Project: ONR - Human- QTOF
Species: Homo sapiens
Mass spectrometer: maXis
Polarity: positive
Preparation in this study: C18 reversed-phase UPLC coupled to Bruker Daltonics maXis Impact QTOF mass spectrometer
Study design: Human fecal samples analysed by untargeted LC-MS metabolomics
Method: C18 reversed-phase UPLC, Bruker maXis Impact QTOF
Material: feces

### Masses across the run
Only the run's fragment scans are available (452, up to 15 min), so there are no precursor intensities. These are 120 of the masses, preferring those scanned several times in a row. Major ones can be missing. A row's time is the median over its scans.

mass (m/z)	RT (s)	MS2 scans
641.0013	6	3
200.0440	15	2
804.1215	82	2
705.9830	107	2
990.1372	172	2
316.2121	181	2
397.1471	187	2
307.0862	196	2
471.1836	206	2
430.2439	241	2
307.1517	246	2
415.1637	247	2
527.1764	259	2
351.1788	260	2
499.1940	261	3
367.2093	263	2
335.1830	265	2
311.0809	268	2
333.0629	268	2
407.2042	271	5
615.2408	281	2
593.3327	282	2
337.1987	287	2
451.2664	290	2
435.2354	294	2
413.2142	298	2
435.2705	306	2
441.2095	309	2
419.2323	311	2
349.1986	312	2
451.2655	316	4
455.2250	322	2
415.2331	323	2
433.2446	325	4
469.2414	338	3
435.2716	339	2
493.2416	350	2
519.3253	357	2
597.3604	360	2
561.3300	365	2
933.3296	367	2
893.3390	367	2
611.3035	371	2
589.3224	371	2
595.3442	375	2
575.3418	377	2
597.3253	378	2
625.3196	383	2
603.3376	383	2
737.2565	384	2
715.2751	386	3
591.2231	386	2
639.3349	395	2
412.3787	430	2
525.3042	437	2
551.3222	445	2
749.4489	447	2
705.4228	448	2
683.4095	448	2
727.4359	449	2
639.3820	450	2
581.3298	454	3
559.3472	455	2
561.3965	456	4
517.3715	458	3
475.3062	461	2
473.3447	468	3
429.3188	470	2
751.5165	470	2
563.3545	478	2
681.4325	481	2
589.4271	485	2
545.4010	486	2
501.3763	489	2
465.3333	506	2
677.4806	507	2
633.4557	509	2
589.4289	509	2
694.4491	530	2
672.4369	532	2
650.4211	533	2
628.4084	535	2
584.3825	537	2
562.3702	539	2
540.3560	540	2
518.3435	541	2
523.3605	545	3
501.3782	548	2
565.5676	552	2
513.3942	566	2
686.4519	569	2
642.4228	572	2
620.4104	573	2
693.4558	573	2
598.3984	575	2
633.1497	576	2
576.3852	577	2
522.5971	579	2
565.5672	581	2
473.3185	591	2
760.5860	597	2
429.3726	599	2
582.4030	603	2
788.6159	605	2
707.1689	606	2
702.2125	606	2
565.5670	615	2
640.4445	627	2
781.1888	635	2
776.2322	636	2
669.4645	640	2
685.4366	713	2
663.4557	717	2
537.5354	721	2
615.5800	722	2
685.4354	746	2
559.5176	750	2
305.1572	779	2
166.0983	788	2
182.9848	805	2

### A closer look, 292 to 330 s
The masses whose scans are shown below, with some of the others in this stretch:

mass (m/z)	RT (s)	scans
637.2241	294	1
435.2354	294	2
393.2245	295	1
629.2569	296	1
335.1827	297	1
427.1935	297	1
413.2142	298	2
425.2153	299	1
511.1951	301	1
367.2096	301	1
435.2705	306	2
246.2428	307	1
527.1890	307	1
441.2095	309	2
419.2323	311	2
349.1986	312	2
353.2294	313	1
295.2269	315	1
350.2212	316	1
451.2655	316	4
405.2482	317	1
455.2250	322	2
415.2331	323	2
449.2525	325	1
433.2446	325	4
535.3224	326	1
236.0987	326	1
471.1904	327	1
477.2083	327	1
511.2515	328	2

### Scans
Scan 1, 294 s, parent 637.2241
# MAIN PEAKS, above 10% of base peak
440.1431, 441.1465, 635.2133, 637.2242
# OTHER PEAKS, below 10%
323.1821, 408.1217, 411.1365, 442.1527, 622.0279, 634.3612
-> Tentative composition C32H38NaO12+.
Structure candidates for C32H38O12 [M+Na]+, most likely first: buddlenol C, COc1cc(C(O)C(CO)Oc2c(OC)cc(C3OCC4C(c5cc(OC)c(O)c(OC)c5)OCC34)cc2OC)ccc1O: 0.17; COc1ccc(C(O)C(CO)Oc2c(OC)cc(C3OCC4C(c5cc(OC)c(O)c(OC)c5)OCC34)cc2OC)cc1O: 0.03; none of these: 0.80
Annotated peaks: 440.1431 = C22H25NaO8+•; 637.2242 = precursor

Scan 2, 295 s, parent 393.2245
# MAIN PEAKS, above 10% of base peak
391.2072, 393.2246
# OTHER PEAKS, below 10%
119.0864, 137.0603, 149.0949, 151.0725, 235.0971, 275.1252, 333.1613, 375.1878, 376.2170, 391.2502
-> Tentative composition C20H34NaO6+.

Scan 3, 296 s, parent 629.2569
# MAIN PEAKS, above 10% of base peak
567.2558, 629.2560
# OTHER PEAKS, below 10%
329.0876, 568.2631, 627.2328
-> Tentative composition C31H42NaO12+.
Annotated peaks: 329.0876 = C14H17O9+; 567.2558 = C30H40NaO9+ (CH2O3 lost); 568.2631 = C30H41NaO9+•; 629.2560 = precursor

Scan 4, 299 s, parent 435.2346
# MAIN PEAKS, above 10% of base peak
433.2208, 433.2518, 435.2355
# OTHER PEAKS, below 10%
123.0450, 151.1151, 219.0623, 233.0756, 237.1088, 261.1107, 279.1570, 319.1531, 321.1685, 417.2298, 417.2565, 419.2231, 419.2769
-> Tentative composition C22H36NaO7+. A better scan would help confirm this.

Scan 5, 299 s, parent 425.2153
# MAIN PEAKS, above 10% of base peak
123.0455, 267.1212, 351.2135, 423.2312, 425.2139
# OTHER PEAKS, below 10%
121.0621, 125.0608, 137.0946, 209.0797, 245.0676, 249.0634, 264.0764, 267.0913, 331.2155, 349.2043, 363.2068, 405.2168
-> Mass differences fit C2H2O3 to 351.2135. By mass alone: 125.0608 C7H9O2+.

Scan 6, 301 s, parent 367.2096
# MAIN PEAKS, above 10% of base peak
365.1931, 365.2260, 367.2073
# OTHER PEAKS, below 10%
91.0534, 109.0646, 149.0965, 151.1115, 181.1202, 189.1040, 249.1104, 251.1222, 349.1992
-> Tentative composition C18H32NaO6+.

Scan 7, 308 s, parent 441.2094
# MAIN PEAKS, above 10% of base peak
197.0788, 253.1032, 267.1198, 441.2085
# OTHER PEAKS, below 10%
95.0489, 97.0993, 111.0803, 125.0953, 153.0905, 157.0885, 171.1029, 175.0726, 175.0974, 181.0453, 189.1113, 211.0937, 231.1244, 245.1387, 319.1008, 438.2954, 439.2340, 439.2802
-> Tentative composition C20H34NaO9+.
Annotated peaks: 95.0489 = C6H7O+; 111.0803 = C7H11O+; 125.0953 = C8H13O+; 153.0905 = C9H13O2+; 171.1029 = C9H15O3+; 175.0726 = C9H12NaO2+; 175.0974 = C8H15O4+; 189.1113 = C9H17O4+; 197.0788 = C8H14NaO4+; 211.0937 = C9H16NaO4+; 231.1244 = C11H19O5+; 245.1387 = C12H21O5+; 253.1032 = C11H18NaO5+; 267.1198 = C12H20NaO5+; 441.2085 = precursor

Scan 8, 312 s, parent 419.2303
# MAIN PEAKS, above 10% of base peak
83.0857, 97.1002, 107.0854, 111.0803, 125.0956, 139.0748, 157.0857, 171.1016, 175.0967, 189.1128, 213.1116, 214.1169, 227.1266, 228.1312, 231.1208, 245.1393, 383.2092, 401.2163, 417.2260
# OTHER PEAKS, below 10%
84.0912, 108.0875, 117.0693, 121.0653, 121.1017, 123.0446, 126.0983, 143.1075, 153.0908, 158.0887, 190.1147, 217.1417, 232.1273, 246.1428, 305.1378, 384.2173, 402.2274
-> Tentative composition C20H35O9+.
Annotated peaks: 83.0857 = C6H11+; 97.1002 = C7H13+; 107.0854 = C8H11+; 111.0803 = C7H11O+; 121.0653 = C8H9O+; 125.0956 = C8H13O+; 139.0748 = C8H11O2+; 143.1075 = C8H15O2+; 153.0908 = C9H13O2+; 157.0857 = C8H13O3+; 171.1016 = C9H15O3+; 175.0967 = C8H15O4+; 189.1128 = C9H17O4+; 213.1116 = C11H17O4+; 227.1266 = C12H19O4+; 245.1393 = C12H21O5+; 383.2092 = C20H31O7+ (2 H2O lost); 401.2163 = C20H33O8+ (H2O lost)

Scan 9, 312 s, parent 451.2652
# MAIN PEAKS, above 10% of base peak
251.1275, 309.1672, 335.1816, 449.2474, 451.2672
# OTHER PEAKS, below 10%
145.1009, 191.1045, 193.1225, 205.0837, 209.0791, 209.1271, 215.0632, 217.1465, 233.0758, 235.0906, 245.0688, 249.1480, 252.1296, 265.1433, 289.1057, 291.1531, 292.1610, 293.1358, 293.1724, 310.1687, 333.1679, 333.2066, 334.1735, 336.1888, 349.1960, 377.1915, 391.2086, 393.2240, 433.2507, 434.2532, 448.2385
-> Tentative composition C23H40NaO7+.
Annotated peaks: 145.1009 = C11H13+; 191.1045 = C10H16NaO2+; 193.1225 = C12H17O2+; 205.0837 = C10H14NaO3+; 209.0791 = C9H14NaO4+; 251.1275 = C14H19O4+; 293.1358 = C14H22NaO5+; 293.1724 = C15H26NaO4+; 309.1672 = C15H26NaO5+; 333.1679 = C17H26NaO5+; 333.2066 = C20H29O4+; 334.1735 = C17H27NaO5+•; 335.1816 = C17H28NaO5+; 349.1960 = C18H30NaO5+; 377.1915 = C19H30NaO6+ (C4H10O lost); 391.2086 = C20H32NaO6+ (C3H8O lost); 393.2240 = C20H34NaO6+ (C3H6O lost); 451.2672 = precursor

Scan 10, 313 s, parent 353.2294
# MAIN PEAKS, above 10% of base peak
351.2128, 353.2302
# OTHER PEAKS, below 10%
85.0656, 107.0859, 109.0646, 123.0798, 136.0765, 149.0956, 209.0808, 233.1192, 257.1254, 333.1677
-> Tentative composition C18H34NaO5+. A better scan would help confirm this.

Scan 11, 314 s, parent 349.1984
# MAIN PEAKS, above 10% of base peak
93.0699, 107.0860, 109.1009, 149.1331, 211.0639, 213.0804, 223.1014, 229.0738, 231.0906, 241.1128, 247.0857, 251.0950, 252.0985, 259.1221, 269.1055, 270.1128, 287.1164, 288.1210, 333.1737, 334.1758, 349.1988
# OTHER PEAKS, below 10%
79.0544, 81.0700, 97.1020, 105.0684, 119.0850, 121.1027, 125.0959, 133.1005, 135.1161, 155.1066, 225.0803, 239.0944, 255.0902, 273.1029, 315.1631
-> Tentative composition C18H30NaO5+. A better scan would help confirm this. Much of the strong signal is not assigned to this ion.

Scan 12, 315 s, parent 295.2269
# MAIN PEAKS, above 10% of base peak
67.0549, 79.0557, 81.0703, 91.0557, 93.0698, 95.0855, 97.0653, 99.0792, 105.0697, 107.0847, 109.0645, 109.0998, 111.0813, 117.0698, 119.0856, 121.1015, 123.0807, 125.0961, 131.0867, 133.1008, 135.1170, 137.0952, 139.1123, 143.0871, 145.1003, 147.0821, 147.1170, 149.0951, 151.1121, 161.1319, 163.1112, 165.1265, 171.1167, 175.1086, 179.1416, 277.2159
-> C18H31O3+; most likely C18H30O3 as [M+H]+. No structure assigned.
Annotated peaks: 67.0549 = C5H7+; 81.0703 = C6H9+; 93.0698 = C7H9+; 95.0855 = C7H11+; 97.0653 = C6H9O+; 99.0792 = C6H11O+; 105.0697 = C8H9+; 107.0847 = C8H11+; 109.0645 = C7H9O+; 111.0813 = C7H11O+; 117.0698 = C9H9+; 119.0856 = C9H11+; 121.1015 = C9H13+; 123.0807 = C8H11O+; 125.0961 = C8H13O+; 131.0867 = C10H11+; 133.1008 = C10H13+; 135.1170 = C10H15+; 137.0952 = C9H13O+; 139.1123 = C9H15O+; 145.1003 = C11H13+; 147.1170 = C11H15+; 149.0951 = C10H13O+; 151.1121 = C10H15O+; 161.1319 = C12H17+; 163.1112 = C11H15O+; 165.1265 = C11H17O+; 277.2159 = C18H29O2+ (H2O lost)

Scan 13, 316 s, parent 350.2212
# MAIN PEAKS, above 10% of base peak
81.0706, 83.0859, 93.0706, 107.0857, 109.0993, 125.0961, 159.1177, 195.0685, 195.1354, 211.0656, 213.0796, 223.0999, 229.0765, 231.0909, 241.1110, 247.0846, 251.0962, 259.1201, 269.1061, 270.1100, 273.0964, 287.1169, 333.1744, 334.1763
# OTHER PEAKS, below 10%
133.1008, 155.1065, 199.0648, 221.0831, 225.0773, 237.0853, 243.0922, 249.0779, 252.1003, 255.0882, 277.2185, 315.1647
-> By mass alone: 159.1177 C12H15+, 133.1008 C10H13+, 107.0857 C8H11+, 93.0706 C7H9+, 83.0859 C6H11+, 81.0706 C6H9+.

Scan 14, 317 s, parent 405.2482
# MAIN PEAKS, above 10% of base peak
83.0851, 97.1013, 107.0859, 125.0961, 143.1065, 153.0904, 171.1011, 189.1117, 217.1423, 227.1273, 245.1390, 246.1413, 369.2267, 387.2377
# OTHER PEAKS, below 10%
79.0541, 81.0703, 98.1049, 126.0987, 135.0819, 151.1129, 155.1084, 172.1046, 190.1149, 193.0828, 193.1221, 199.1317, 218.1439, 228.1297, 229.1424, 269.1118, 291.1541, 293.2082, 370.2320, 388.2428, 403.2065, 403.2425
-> Tentative composition C20H37O8+.
Annotated peaks: 79.0541 = C6H7+; 81.0703 = C6H9+; 83.0851 = C6H11+; 97.1013 = C7H13+; 107.0859 = C8H11+; 125.0961 = C8H13O+; 143.1065 = C8H15O2+; 151.1129 = C10H15O+; 153.0904 = C9H13O2+; 171.1011 = C9H15O3+; 189.1117 = C9H17O4+; 193.1221 = C12H17O2+; 199.1317 = C11H19O3+; 217.1423 = C11H21O4+; 227.1273 = C12H19O4+; 229.1424 = C12H21O4+; 245.1390 = C12H21O5+; 369.2267 = C20H33O6+ (2 H2O lost); 387.2377 = C20H35O7+ (H2O lost)

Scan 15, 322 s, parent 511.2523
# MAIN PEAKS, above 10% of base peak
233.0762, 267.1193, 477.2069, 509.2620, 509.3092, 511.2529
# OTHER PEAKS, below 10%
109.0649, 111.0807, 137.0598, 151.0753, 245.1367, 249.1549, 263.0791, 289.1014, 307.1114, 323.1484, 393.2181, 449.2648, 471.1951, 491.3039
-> Tentative composition C24H40NaO10+. A better scan would help confirm this.

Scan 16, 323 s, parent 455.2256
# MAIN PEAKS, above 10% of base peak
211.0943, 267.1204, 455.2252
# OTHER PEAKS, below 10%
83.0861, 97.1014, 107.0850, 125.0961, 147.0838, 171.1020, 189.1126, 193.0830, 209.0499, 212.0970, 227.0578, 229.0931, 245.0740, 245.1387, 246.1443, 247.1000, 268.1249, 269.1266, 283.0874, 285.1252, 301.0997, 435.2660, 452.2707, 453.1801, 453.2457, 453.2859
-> Tentative composition C21H36NaO9+.
Annotated peaks: 97.1014 = C7H13+; 107.0850 = C8H11+; 125.0961 = C8H13O+; 171.1020 = C9H15O3+; 189.1126 = C9H17O4+; 211.0943 = C9H16NaO4+; 245.1387 = C12H21O5+; 267.1204 = C12H20NaO5+; 455.2252 = precursor

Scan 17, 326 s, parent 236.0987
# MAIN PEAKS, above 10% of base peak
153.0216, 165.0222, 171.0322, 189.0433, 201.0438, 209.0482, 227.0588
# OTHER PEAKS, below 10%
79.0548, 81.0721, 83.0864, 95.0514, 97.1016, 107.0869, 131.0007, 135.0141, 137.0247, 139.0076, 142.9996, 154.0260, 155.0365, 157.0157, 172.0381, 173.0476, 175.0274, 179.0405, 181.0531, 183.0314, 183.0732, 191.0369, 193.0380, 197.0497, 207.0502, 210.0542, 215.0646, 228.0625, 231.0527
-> Likely calcium adduct ion: CaC8H22NO2S+.

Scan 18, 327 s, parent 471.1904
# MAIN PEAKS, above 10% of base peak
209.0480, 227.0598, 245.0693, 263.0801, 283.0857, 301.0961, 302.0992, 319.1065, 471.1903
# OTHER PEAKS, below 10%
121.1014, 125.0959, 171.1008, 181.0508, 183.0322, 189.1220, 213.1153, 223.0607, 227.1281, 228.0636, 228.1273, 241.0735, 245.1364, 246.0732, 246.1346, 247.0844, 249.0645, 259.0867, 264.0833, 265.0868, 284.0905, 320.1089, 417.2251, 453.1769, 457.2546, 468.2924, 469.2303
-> Ranked ion formulas (unconfirmed): C21H32N2O8P+ 0.16.

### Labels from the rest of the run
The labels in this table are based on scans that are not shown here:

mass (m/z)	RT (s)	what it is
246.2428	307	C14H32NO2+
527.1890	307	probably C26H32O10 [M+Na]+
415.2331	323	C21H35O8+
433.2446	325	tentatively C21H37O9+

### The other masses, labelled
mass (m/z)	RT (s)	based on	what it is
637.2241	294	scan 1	tentatively C32H38NaO12+
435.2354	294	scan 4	tentatively C22H36NaO7+
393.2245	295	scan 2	tentatively C20H34NaO6+
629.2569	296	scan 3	tentatively C31H42NaO12+
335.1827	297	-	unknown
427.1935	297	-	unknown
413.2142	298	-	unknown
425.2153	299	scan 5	unknown
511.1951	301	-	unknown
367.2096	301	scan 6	tentatively C18H32NaO6+
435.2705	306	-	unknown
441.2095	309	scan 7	tentatively C20H34NaO9+
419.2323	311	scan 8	tentatively C20H35O9+
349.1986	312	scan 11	tentatively C18H30NaO5+ (the spectrum may be mixed)
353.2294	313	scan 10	tentatively C18H34NaO5+
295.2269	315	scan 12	probably C18H30O3 [M+H]+
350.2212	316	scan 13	unknown
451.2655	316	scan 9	tentatively C23H40NaO7+
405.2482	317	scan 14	tentatively C20H37O8+
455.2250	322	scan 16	tentatively C21H36NaO9+
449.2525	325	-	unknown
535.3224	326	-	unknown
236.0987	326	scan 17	probably a calcium adduct ion
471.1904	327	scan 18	unknown
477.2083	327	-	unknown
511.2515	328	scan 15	tentatively C24H40NaO10+